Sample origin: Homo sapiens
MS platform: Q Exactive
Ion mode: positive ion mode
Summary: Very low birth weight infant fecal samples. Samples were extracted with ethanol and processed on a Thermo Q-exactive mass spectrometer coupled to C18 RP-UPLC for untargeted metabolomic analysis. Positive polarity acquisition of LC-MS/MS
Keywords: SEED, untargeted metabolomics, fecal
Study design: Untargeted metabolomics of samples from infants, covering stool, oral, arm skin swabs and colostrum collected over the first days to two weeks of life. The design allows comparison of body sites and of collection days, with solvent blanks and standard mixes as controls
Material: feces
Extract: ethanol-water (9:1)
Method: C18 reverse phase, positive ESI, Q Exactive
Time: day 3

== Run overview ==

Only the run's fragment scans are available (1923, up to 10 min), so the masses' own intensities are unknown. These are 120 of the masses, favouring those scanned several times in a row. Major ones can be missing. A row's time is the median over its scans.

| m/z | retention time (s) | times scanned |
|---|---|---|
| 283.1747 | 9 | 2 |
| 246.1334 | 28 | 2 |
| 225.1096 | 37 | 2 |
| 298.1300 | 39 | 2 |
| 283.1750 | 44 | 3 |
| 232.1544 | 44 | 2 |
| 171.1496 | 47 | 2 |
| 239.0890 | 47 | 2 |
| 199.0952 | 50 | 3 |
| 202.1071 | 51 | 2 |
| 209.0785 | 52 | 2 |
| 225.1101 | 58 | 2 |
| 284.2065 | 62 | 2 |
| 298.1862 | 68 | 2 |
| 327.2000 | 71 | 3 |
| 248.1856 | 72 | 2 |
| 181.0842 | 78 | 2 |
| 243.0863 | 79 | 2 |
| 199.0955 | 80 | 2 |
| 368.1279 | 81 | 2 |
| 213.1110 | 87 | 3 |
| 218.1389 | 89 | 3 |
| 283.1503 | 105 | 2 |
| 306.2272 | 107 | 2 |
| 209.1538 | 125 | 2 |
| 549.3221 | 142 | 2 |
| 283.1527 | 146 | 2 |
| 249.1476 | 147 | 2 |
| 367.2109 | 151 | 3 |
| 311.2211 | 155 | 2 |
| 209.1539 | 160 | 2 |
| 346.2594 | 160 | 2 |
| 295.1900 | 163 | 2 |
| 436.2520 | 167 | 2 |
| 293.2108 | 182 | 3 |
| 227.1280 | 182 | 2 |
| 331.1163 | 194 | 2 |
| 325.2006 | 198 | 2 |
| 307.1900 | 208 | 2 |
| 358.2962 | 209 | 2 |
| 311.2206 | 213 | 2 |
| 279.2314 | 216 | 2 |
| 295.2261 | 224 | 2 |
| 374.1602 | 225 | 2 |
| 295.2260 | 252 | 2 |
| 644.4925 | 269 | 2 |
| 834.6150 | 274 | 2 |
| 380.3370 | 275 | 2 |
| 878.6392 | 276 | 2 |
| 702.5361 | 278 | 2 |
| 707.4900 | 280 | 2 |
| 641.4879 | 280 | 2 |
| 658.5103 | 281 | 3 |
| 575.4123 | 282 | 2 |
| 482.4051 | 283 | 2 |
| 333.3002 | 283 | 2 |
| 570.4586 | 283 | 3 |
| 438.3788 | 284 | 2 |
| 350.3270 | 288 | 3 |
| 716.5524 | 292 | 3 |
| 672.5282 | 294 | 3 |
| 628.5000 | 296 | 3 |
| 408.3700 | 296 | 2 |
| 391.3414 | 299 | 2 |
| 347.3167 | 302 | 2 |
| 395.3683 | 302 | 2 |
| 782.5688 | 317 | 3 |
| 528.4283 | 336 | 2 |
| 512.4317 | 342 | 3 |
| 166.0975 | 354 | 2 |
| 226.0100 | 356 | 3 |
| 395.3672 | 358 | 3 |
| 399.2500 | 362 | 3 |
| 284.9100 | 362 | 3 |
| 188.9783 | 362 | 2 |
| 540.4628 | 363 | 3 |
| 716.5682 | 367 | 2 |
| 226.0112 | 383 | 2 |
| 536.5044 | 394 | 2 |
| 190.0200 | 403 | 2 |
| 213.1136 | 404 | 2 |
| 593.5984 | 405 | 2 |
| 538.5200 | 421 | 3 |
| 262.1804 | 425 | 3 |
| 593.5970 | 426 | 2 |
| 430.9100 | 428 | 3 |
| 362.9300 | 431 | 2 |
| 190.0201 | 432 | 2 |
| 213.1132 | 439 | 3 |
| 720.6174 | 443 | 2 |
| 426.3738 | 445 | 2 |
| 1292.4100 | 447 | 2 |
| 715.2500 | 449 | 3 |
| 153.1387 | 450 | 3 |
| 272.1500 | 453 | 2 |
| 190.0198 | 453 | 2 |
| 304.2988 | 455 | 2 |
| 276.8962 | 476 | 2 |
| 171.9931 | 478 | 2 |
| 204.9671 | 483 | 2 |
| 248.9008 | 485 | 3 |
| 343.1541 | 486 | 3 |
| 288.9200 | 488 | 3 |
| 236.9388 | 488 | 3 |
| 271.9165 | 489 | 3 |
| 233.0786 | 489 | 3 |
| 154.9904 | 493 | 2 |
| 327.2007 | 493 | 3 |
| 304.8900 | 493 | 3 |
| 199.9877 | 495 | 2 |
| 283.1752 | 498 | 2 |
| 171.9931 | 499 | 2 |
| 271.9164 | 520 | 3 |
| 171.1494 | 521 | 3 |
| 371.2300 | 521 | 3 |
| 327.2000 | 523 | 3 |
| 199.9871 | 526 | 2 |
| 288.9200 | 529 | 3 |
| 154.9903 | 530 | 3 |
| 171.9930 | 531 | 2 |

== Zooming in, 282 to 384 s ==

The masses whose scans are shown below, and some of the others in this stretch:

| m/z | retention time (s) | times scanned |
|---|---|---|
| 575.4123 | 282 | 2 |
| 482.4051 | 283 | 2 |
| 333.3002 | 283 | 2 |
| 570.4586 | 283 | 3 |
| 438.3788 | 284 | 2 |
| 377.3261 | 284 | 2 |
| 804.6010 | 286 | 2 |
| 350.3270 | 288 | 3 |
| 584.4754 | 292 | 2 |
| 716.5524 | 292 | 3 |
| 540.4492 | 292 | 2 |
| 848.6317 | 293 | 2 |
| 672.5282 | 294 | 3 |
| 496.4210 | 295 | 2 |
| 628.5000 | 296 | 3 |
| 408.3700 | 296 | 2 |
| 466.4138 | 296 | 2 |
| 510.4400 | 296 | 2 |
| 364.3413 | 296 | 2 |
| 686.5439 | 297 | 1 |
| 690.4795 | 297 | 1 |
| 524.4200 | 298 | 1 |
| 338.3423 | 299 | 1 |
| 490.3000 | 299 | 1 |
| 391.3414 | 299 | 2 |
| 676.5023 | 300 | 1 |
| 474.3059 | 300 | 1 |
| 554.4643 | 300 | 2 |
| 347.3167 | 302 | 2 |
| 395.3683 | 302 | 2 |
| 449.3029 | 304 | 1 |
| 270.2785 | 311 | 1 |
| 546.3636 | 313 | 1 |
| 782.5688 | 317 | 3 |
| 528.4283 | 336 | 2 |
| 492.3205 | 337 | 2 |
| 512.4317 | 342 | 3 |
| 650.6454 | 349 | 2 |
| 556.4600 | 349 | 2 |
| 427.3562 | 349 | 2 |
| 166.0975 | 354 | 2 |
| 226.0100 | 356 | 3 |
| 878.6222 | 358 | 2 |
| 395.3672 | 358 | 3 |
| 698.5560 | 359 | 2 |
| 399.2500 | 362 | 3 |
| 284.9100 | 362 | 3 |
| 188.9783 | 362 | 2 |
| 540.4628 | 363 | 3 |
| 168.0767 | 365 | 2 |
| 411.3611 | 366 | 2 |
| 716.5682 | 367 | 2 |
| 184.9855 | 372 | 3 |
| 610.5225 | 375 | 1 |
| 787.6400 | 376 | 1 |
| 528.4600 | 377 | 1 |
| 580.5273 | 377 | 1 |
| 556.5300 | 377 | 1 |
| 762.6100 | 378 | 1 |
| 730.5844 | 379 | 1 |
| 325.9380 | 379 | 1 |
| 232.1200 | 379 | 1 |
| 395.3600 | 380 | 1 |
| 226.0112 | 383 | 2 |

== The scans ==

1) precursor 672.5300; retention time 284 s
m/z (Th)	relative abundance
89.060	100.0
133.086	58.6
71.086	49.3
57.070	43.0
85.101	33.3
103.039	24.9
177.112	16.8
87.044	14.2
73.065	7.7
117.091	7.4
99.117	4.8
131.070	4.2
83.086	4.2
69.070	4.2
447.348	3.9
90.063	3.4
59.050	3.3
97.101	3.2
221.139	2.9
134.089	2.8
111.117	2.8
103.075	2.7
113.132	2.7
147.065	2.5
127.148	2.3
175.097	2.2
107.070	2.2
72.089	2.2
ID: [M+NH4]+ of C34H70O11; a weak lead is CCCCCCCCCCCCCCOCCOCCOCCOCCOCCOCCOCCOCCOCCOCCO or something close to it. Likely class: Organooxygen compounds.
Annotated peaks:
- 177.112 C8H17O4+
- 133.086 C6H13O3+
- 131.070 C6H11O3+
- 117.091 C6H13O2+
- 103.039 C4H7O3+
- 99.117 C7H15+
- 89.060 C4H9O2+
- 87.044 C4H7O2+
- 85.101 C6H13+
- 83.086 C6H11+
- 73.065 C4H9O+
- 71.086 C5H11+
- 69.070 C5H9+
- 57.070 C4H9+

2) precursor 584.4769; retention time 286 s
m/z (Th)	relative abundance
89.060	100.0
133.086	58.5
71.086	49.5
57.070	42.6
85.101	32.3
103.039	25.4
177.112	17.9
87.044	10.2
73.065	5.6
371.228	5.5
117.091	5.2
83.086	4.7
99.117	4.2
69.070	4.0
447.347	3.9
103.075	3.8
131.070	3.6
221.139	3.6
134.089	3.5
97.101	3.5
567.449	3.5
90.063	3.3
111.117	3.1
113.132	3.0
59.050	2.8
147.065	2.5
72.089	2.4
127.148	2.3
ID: [M+NH4]+ of C30H62O9; a weak lead is CCCCCCCCCCCCCCOCCOCCOCCOCCOCCOCCOCCOCCO or something close to it. Likely class: Organooxygen compounds.
Annotated peaks:
- 371.228 C16H35O9+
- 177.112 C8H17O4+
- 133.086 C6H13O3+
- 117.091 C6H13O2+
- 103.039 C4H7O3+
- 99.117 C7H15+
- 89.060 C4H9O2+
- 87.044 C4H7O2+
- 85.101 C6H13+
- 83.086 C6H11+
- 73.065 C4H9O+
- 71.086 C5H11+
- 69.070 C5H9+
- 57.070 C4H9+

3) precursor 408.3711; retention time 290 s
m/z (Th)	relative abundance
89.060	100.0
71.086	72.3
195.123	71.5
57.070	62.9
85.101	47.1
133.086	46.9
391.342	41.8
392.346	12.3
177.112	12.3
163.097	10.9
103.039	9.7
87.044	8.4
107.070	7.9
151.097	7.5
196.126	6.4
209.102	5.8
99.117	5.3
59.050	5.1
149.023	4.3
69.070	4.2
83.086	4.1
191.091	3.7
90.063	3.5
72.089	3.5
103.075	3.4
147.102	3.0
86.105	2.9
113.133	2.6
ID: [M+NH4]+ of C22H46O5; a weak lead is 1-[2-[2-[2-(2-methoxyethoxy)ethoxy]ethoxy]ethoxy]tridecane, CCCCCCCCCCCCCOCCOCCOCCOCCOC or something close to it. Likely class: Organooxygen compounds. This scan alone may not settle the call.
Annotated peaks:
- 391.342 C22H47O5+ loss of NH3
- 195.123 C8H19O5+
- 163.097 C7H15O4+
- 151.097 C6H15O4+
- 107.070 C4H11O3+
- 103.039 C4H7O3+
- 99.117 C7H15+
- 87.044 C4H7O2+
- 85.101 C6H13+
- 83.086 C6H11+
- 71.086 C5H11+
- 69.070 C5H9+
- 59.050 C3H7O+
- 57.070 C4H9+

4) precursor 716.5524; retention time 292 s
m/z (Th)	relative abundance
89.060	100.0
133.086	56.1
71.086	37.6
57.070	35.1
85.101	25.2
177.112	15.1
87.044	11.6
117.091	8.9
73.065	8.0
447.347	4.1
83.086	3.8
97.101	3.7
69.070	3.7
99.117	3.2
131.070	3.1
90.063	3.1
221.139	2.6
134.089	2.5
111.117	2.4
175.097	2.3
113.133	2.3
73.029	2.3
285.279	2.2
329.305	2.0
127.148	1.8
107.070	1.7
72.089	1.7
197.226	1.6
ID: [M+NH4]+ of C36H74O12; a weak lead is CCCCCCCCCCCCCCOCCOCCOCCOCCOCCOCCOCCOCCOCCOCCOCCO or something close to it. Likely class: Organooxygen compounds.
Annotated peaks:
- 177.112 C8H17O4+
- 133.086 C6H13O3+
- 117.091 C6H13O2+
- 89.060 C4H9O2+
- 87.044 C4H7O2+
- 85.101 C6H13+
- 73.065 C4H9O+
- 71.086 C5H11+
- 57.070 C4H9+

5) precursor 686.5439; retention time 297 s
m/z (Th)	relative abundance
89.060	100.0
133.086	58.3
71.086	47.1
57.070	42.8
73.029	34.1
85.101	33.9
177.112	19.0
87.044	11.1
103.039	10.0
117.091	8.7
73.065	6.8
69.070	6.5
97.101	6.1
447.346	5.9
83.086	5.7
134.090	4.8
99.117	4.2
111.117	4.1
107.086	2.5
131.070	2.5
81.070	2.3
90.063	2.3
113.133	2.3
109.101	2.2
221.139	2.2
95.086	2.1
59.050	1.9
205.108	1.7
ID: [M+NH4]+ of C35H72O11; a weak lead is CCCCCCCCCCCCCCCOCCOCCOCCOCCOCCOCCOCCOCCOCCOCCO or something close to it. Likely class: Organooxygen compounds.
Annotated peaks:
- 177.112 C8H17O4+
- 133.086 C6H13O3+
- 117.091 C6H13O2+
- 111.117 C8H15+
- 103.039 C4H7O3+
- 99.117 C7H15+
- 97.101 C7H13+
- 89.060 C4H9O2+
- 87.044 C4H7O2+
- 85.101 C6H13+
- 83.086 C6H11+
- 73.065 C4H9O+
- 73.029 C3H5O2+
- 71.086 C5H11+
- 69.070 C5H9+
- 57.070 C4H9+
Chance of each structure for C35H72O11 [M+NH4]+:
- CCCCCCCCCCCCCCCOCCOCCOCCOCCOCCOCCOCCOCCOCCOCCO: 0.40
- something else: 0.60

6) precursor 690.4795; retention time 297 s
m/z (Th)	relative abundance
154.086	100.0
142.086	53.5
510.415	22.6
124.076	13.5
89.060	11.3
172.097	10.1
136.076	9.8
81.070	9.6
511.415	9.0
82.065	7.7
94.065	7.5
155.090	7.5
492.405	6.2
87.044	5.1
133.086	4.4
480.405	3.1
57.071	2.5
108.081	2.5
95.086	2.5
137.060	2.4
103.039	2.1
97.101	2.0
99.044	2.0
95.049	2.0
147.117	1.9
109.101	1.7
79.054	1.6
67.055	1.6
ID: Mass differences fit C6H12O6 to 510.415. Fragments with one fitting formula: 94.065 C6H8N+, 89.060 C4H9O2+, 87.044 C4H7O2+, 82.065 C5H8N+, 81.070 C6H9+. Formula candidates: C36H68NO11+, score 0.24. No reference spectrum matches.

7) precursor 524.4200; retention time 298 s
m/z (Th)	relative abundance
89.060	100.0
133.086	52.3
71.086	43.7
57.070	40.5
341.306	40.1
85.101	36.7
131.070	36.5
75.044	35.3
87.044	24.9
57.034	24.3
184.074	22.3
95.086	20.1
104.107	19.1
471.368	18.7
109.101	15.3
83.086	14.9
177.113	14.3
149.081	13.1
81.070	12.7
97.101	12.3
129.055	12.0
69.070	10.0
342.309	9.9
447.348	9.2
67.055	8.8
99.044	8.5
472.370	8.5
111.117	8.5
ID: Ion C27H58NO8+, likely [M+NH4]+ of C27H54O8; structure open. This scan alone may not settle the call.
Annotated peaks:
- 471.368 C27H51O6+ loss of 2 H2O + NH3
- 149.081 C6H13O4+
- 131.070 C6H11O3+
- 129.055 C6H9O3+
- 111.117 C8H15+
- 109.101 C8H13+
- 99.044 C5H7O2+
- 97.101 C7H13+
- 95.086 C7H11+
- 87.044 C4H7O2+
- 85.101 C6H13+
- 83.086 C6H11+
- 81.070 C6H9+
- 75.044 C3H7O2+
- 71.086 C5H11+
- 69.070 C5H9+
- 67.055 C5H7+
- 57.070 C4H9+
- 57.034 C3H5O+
Chance of each structure for C27H54O8 [M+NH4]+:
- CCCCCCCCCCCCCCCCCC(=O)OCC(O)COCC(O)COCC(O)CO: 0.31
- CC(C)CCCCCCCCCCCCCCC(=O)OCC(O)COCC(O)COCC(O)CO: 0.03
- something else: 0.66

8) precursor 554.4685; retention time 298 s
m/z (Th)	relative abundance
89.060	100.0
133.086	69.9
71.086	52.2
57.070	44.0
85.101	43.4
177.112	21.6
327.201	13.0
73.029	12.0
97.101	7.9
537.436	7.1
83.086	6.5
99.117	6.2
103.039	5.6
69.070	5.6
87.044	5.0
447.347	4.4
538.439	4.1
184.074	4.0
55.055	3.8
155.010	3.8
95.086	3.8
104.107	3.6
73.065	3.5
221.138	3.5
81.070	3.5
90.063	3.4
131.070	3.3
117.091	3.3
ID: Fragments with one fitting formula: 103.039 C4H7O3+, 99.117 C7H15+, 97.101 C7H13+, 89.060 C4H9O2+, 87.044 C4H7O2+, 85.101 C6H13+, 83.086 C6H11+, 73.029 C3H5O2+, 71.086 C5H11+, 69.070 C5H9+, 57.070 C4H9+. Commonly read as 89.060 (polyethylene glycol unit), though other structures fit. Formula: undetermined. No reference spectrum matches.

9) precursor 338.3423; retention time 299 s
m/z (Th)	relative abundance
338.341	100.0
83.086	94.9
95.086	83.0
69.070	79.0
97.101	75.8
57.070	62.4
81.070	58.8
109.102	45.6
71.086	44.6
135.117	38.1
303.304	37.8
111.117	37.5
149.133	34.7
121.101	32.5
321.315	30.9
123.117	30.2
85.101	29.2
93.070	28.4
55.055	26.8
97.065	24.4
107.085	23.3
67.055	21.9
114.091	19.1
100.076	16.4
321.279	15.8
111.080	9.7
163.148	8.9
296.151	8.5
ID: Ion C22H44NO+, likely [M+H]+ of C22H43NO; structure open. Likely class: Fatty Acyls.
Annotated peaks:
- 338.341 C22H44NO+ (precursor)
- 321.315 C22H41O+ loss of NH3
- 303.304 C22H39+ loss of H2O + NH3
- 163.148 C12H19+
- 149.133 C11H17+
- 135.117 C10H15+
- 123.117 C9H15+
- 121.101 C9H13+
- 114.091 C6H12NO+
- 111.117 C8H15+
- 111.080 C7H11O+
- 109.102 C8H13+
- 107.085 C8H11+
- 100.076 C5H10NO+
- 97.101 C7H13+
- 97.065 C6H9O+
- 95.086 C7H11+
- 93.070 C7H9+
- 85.101 C6H13+
- 83.086 C6H11+
- 81.070 C6H9+
- 71.086 C5H11+
- 69.070 C5H9+
- 67.055 C5H7+
- 57.070 C4H9+
- 55.055 C4H7+

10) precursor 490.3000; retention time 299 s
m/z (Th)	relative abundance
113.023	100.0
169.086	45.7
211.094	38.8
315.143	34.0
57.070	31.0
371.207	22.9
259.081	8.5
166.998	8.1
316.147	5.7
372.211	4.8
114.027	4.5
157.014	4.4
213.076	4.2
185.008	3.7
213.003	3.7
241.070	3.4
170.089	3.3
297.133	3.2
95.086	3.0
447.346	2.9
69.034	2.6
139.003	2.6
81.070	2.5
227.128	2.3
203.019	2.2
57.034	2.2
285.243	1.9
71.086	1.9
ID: Ion C24H44NO9+, likely [M+NH4]+ of C24H40O9; structure open. This scan alone may not settle the call.
Annotated peaks:
- 371.207 C19H31O7+
- 315.143 C15H23O7+
- 259.081 C11H15O7+
- 213.076 C10H13O5+
- 169.086 C9H13O3+
- 157.014 C6H5O5+
- 113.023 C5H5O3+
- 57.070 C4H9+

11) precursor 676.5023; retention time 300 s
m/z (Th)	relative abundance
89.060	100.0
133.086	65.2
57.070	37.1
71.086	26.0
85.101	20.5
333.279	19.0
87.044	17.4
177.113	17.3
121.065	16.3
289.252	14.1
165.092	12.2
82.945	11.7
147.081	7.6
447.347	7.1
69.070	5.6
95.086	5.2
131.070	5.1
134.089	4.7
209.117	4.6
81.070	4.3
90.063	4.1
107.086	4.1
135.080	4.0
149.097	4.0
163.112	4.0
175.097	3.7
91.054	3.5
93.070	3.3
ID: [M+NH4]+ of C36H66O10; a weak lead is CCCCCCCCCCCCc1ccc(OCCOCCOCCOCCOCCOCCOCCOCCOCCO)cc1 or something close to it. Likely class: Phenol ethers.
Annotated peaks:
- 333.279 C22H37O2+
- 289.252 C20H33O+
- 209.117 C12H17O3+
- 165.092 C10H13O2+
- 147.081 C10H11O+
- 135.080 C9H11O+
- 131.070 C6H11O3+
- 121.065 C8H9O+
- 107.086 C8H11+
- 95.086 C7H11+
- 87.044 C4H7O2+
- 85.101 C6H13+
- 81.070 C6H9+
- 71.086 C5H11+
- 69.070 C5H9+
- 57.070 C4H9+
Chance of each structure for C36H66O10 [M+NH4]+:
- CCCCCCCCCCCCc1ccc(OCCOCCOCCOCCOCCOCCOCCOCCOCCO)cc1: 0.31
- something else: 0.69

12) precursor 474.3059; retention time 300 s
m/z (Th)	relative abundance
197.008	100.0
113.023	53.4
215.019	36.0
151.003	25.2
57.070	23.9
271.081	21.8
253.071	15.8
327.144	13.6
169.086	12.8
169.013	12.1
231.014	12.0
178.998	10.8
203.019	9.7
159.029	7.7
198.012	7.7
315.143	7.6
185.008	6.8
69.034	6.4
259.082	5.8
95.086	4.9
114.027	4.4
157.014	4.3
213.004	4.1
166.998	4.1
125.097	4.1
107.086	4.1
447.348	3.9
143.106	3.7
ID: Best ion formula, uncertain: C24H44NO8+.
Annotated peaks:
- 315.143 C15H23O7+
- 259.082 C11H15O7+
- 253.071 C12H13O6+
- 231.014 C8H7O8+
- 215.019 C8H7O7+
- 213.004 C8H5O7+
- 203.019 C7H7O7+
- 197.008 C8H5O6+
- 185.008 C7H5O6+
- 169.086 C9H13O3+
- 169.013 C7H5O5+
- 159.029 C6H7O5+
- 157.014 C6H5O5+
- 125.097 C8H13O+
- 113.023 C5H5O3+
- 107.086 C8H11+
- 95.086 C7H11+
- 69.034 C4H5O+
- 57.070 C4H9+
Chance of each structure for C24H40O8 [M+NH4]+:
- CC(C)COC(=O)C1C(C(=O)OCC(C)C)C(C(=O)OCC(C)C)C1C(=O)OCC(C)C: 0.23
- something else: 0.77

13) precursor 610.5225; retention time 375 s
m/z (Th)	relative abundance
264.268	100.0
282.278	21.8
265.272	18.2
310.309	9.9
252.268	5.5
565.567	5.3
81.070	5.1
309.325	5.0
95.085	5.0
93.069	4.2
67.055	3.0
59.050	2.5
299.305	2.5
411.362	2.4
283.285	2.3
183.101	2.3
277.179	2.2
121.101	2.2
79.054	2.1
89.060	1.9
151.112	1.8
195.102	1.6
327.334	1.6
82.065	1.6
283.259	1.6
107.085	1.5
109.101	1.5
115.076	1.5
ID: Likely the lipid Cer 40:7;O2 (C40H67NO3, [M+H]+).
Annotated peaks:
- 310.309 C20H40NO+
- 282.278 C18H36NO+
- 264.268 C18H34N+
- 252.268 C17H34N+
- 95.085 C7H11+
- 93.069 C7H9+
- 81.070 C6H9+

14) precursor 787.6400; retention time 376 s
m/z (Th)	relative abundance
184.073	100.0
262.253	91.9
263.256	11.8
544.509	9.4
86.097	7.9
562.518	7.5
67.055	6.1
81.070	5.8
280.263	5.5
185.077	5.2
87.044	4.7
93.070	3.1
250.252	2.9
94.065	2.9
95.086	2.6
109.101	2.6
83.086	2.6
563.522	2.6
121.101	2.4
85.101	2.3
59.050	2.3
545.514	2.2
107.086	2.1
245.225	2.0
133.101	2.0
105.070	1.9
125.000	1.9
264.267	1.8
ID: Fragments with one fitting formula: 86.097 C5H12N+, 81.070 C6H9+, 67.055 C5H7+. Formula: undetermined. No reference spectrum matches.

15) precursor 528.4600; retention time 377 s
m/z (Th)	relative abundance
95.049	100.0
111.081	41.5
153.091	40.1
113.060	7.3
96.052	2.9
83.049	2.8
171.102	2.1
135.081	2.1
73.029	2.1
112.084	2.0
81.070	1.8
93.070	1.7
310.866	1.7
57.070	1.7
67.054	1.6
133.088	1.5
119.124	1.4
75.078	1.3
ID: Formula candidates: C31H62NO5+, score 0.64. If C31H62NO5+: assigned ions: 153.091 C9H13O2+, 113.060 C6H9O2+, 111.081 C7H11O+, 95.049 C6H7O+. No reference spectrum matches.

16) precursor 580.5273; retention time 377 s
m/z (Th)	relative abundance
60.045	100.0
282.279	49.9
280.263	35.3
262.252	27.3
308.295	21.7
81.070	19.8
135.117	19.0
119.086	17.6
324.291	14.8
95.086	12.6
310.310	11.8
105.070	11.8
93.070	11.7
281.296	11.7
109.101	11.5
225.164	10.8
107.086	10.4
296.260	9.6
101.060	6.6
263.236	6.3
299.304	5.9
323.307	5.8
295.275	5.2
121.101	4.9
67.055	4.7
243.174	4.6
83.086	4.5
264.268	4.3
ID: Ion C36H70NO4+, likely [M+H]+ of C36H69NO4; structure open.
Annotated peaks:
- 324.291 C20H38NO2+
- 310.310 C20H40NO+
- 308.295 C20H38NO+
- 296.260 C18H34NO2+
- 282.279 C18H36NO+
- 280.263 C18H34NO+
- 264.268 C18H34N+
- 263.236 C18H31O+
- 262.252 C18H32N+
- 243.174 C17H23O+
- 225.164 C17H21+
- 135.117 C10H15+
- 121.101 C9H13+
- 119.086 C9H11+
- 109.101 C8H13+
- 107.086 C8H11+
- 105.070 C8H9+
- 101.060 C5H9O2+
- 95.086 C7H11+
- 93.070 C7H9+
- 83.086 C6H11+
- 81.070 C6H9+
- 67.055 C5H7+
- 60.045 C2H6NO+

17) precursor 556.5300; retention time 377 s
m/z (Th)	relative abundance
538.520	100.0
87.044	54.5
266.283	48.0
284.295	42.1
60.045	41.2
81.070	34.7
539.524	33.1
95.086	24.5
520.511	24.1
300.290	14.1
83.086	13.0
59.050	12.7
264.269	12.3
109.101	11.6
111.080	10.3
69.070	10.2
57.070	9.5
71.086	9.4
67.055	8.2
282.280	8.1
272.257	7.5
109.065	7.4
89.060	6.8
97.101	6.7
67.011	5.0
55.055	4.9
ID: Ion C34H70NO4+, likely [M+H]+ of C34H69NO4; structure open.
Annotated peaks:
- 538.520 C34H68NO3+ loss of H2O
- 520.511 C34H66NO2+ loss of 2 H2O
- 300.290 C18H38NO2+
- 284.295 C18H38NO+
- 282.280 C18H36NO+
- 272.257 C16H34NO2+
- 266.283 C18H36N+
- 264.269 C18H34N+
- 111.080 C7H11O+
- 109.101 C8H13+
- 109.065 C7H9O+
- 97.101 C7H13+
- 95.086 C7H11+
- 87.044 C4H7O2+
- 83.086 C6H11+
- 81.070 C6H9+
- 71.086 C5H11+
- 69.070 C5H9+
- 67.055 C5H7+
- 60.045 C2H6NO+
- 59.050 C3H7O+
- 57.070 C4H9+
- 55.055 C4H7+

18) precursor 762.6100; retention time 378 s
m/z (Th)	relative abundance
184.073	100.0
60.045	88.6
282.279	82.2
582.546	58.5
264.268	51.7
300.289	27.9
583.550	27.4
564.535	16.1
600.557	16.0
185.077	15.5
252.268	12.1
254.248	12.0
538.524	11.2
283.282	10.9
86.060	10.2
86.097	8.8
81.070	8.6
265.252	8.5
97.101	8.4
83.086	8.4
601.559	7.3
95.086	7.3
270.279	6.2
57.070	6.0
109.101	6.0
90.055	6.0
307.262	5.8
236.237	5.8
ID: Mass differences fit C6H10O5 to 600.557, C6H12O6 to 582.546. Fragments with one fitting formula: 109.101 C8H13+, 97.101 C7H13+, 95.086 C7H11+, 90.055 C3H8NO2+, 86.097 C5H12N+, 86.060 C4H8NO+, 83.086 C6H11+, 81.070 C6H9+, 60.045 C2H6NO+, 57.070 C4H9+. Formula: undetermined. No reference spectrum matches.

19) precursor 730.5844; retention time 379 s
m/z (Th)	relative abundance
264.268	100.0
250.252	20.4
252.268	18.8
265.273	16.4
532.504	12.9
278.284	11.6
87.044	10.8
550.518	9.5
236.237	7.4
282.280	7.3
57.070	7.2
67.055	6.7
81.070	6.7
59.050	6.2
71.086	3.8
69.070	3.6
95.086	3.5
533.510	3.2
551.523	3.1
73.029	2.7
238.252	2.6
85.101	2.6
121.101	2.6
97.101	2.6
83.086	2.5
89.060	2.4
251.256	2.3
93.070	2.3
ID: Formula candidates: C41H80NO9+, score 0.55. The first would be C41H79NO9 as [M+H]+. If C41H80NO9+: peaks explained: 550.518 C35H68NO3+, 282.280 C18H36NO+, 278.284 C19H36N+, 264.268 C18H34N+, 252.268 C17H34N+, 250.252 C17H32N+, 236.237 C16H30N+, 87.044 C4H7O2+, 81.070 C6H9+, 67.055 C5H7+, 59.050 C3H7O+, 57.070 C4H9+. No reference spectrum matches.

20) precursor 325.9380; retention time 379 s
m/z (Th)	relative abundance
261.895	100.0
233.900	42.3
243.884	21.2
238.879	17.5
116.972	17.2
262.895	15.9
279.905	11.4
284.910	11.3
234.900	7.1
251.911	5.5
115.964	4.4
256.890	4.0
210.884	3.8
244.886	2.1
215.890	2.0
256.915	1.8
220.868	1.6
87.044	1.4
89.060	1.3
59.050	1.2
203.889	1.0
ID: Reads as inorganic or metal-containing ion.

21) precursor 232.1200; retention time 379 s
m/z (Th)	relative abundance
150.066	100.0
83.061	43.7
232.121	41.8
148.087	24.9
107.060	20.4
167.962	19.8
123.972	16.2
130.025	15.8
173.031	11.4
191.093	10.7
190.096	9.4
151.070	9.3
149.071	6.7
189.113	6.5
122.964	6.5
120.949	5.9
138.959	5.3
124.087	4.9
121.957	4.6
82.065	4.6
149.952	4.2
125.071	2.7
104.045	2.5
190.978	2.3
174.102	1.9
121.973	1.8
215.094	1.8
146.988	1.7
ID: Ion C11H14N5O+, likely [M+H]+ of C11H13N5O; structure open.
Annotated peaks:
- 232.121 C11H14N5O+ (precursor)
- 191.093 C9H11N4O+ loss of C2H3N
- 190.096 C10H12N3O+ loss of CH2N2
- 189.113 C10H13N4+ loss of HNCO
- 150.066 C7H8N3O+ loss of C4H6N2
- 149.071 C8H9N2O+ loss of C3H5N3
- 148.087 C8H10N3+ loss of C3H4N2O
- 124.087 C6H10N3+
- 107.060 C6H7N2+
- 83.061 C4H7N2+
- 82.065 C5H8N+

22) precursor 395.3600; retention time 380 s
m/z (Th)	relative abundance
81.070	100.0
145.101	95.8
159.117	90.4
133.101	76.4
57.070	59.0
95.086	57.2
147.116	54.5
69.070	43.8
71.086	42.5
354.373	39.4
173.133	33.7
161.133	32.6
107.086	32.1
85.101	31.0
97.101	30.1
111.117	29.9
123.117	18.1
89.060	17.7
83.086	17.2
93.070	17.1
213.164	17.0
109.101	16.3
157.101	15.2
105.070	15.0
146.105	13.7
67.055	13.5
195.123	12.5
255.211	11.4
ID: Fragments with one fitting formula: 173.133 C13H17+, 161.133 C12H17+, 159.117 C12H15+, 157.101 C12H13+, 147.116 C11H15+, 145.101 C11H13+, 133.101 C10H13+, 123.117 C9H15+, 111.117 C8H15+, 109.101 C8H13+, 107.086 C8H11+, 105.070 C8H9+, 97.101 C7H13+, 95.086 C7H11+, 93.070 C7H9+, 89.060 C4H9O2+, 85.101 C6H13+, 83.086 C6H11+, 81.070 C6H9+, 71.086 C5H11+, 69.070 C5H9+, 67.055 C5H7+, 57.070 C4H9+. Commonly read as 89.060 (polyethylene glycol unit), though other structures fit. Formula: undetermined. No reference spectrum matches.

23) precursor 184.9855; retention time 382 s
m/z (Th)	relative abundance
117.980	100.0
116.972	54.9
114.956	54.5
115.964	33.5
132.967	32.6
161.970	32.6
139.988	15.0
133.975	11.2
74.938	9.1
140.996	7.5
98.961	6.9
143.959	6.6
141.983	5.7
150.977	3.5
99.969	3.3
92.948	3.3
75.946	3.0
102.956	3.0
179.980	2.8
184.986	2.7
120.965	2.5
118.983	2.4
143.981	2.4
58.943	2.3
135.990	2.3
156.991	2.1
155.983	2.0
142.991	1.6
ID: Reads as inorganic or metal-containing ion.

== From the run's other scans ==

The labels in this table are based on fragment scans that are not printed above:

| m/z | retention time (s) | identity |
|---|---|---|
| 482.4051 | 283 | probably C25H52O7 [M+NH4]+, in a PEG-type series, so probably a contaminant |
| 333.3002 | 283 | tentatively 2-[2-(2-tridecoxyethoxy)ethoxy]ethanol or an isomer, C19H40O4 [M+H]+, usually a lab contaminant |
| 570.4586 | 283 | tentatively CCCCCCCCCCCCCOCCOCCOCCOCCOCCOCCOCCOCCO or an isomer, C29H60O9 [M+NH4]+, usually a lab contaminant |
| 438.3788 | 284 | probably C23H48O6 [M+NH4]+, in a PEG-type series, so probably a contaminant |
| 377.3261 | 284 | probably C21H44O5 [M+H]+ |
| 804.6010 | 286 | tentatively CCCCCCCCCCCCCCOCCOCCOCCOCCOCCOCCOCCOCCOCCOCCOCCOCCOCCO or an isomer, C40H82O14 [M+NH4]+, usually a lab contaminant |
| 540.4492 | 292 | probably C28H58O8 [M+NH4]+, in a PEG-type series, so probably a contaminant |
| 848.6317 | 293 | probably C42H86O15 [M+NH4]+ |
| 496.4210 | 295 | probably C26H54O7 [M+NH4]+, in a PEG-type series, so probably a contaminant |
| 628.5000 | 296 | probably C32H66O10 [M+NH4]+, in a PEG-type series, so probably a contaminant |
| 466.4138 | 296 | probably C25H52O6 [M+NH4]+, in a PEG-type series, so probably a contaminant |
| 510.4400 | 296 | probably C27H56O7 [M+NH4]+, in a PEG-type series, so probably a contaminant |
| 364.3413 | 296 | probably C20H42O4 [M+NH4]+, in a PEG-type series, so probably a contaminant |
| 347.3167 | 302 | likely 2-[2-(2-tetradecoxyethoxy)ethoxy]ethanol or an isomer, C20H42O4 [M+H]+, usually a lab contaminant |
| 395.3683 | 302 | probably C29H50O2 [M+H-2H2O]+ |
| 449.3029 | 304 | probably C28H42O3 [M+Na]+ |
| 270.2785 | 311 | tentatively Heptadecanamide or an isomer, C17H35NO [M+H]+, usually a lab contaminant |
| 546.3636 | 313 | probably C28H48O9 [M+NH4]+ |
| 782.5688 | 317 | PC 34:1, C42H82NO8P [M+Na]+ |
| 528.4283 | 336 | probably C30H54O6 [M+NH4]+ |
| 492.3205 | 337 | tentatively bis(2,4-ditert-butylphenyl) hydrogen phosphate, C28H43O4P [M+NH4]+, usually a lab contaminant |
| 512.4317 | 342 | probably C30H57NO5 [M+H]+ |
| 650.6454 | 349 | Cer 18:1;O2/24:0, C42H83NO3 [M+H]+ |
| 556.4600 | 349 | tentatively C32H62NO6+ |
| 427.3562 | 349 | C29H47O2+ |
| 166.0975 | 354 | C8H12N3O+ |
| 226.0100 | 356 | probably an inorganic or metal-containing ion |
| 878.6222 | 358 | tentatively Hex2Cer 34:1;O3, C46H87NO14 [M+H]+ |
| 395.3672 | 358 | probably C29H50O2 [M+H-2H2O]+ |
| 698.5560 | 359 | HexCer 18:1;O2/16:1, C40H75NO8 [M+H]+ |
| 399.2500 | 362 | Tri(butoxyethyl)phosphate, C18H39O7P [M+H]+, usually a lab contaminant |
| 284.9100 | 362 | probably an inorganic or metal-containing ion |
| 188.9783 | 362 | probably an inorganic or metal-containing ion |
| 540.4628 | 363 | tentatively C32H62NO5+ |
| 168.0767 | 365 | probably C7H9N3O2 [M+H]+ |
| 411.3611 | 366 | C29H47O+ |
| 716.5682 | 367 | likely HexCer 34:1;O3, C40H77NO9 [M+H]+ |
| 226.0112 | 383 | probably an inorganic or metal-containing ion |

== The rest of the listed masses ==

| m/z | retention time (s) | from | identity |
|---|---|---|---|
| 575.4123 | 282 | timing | probably [M+Na]+ of the molecule that gives 570.4586 (tentatively CCCCCCCCCCCCCOCCOCCOCCOCCOCCOCCOCCOCCO or an isomer), usually a lab contaminant |
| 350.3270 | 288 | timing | probably [M+NH4]+ of the molecule that gives 333.3002 (tentatively 2-[2-(2-tridecoxyethoxy)ethoxy]ethanol or an isomer), usually a lab contaminant |
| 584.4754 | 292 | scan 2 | tentatively CCCCCCCCCCCCCCOCCOCCOCCOCCOCCOCCOCCOCCO or an isomer, C30H62O9 [M+NH4]+, usually a lab contaminant |
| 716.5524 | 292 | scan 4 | tentatively CCCCCCCCCCCCCCOCCOCCOCCOCCOCCOCCOCCOCCOCCOCCOCCO or an isomer, C36H74O12 [M+NH4]+, usually a lab contaminant |
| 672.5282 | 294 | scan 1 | tentatively CCCCCCCCCCCCCCOCCOCCOCCOCCOCCOCCOCCOCCOCCOCCO or an isomer, C34H70O11 [M+NH4]+, usually a lab contaminant |
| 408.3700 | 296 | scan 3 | tentatively 1-[2-[2-[2-(2-methoxyethoxy)ethoxy]ethoxy]ethoxy]tridecane or an isomer, C22H46O5 [M+NH4]+, usually a lab contaminant |
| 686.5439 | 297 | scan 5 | tentatively CCCCCCCCCCCCCCCOCCOCCOCCOCCOCCOCCOCCOCCOCCOCCO or an isomer, C35H72O11 [M+NH4]+, usually a lab contaminant |
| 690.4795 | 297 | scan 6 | unknown |
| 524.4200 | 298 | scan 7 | probably C27H54O8 [M+NH4]+ |
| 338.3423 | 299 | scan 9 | probably C22H43NO [M+H]+ |
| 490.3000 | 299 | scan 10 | probably C24H40O9 [M+NH4]+ |
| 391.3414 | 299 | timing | probably [M+H]+ of the molecule that gives 408.3700 (C22H46O5), usually a lab contaminant |
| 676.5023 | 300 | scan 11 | tentatively CCCCCCCCCCCCc1ccc(OCCOCCOCCOCCOCCOCCOCCOCCOCCO)cc1 or an isomer, C36H66O10 [M+NH4]+, usually a lab contaminant |
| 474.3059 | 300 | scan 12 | tentatively C24H44NO8+ |
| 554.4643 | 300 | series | likely a PEG-type polymer or detergent, in a series 44.026 Da apart in neutral mass |
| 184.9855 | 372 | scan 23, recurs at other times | probably an inorganic or metal-containing ion (perhaps background, or a peak's tail) |
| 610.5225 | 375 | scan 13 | likely Cer 40:7;O2, C40H67NO3 [M+H]+ |
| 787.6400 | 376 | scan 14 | unknown |
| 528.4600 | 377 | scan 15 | unknown |
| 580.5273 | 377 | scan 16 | probably C36H69NO4 [M+H]+ |
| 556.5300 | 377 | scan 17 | probably C34H69NO4 [M+H]+ |
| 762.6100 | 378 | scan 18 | unknown |
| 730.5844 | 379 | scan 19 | unknown |
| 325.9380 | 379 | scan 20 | probably an inorganic or metal-containing ion |
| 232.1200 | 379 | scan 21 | probably C11H13N5O [M+H]+ |
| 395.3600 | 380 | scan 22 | unknown |

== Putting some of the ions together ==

- At 283 s, 2 masses probably come from one molecule, tentatively 2-[2-(2-tridecoxyethoxy)ethoxy]ethanol or an isomer (C19H40O4), usually a lab contaminant: 333.3002 [M+H]+ and 350.3270 [M+NH4]+.
- At 283 s, 2 masses probably come from one molecule, tentatively CCCCCCCCCCCCCOCCOCCOCCOCCOCCOCCOCCOCCO or an isomer (C29H60O9), usually a lab contaminant: 570.4586 [M+NH4]+ and 575.4123 [M+Na]+.
- At 296 s, 2 masses probably come from one molecule, tentatively 1-[2-[2-[2-(2-methoxyethoxy)ethoxy]ethoxy]ethoxy]tridecane or an isomer (C22H46O5), usually a lab contaminant: 408.3700 [M+NH4]+ and 391.3414 [M+H]+.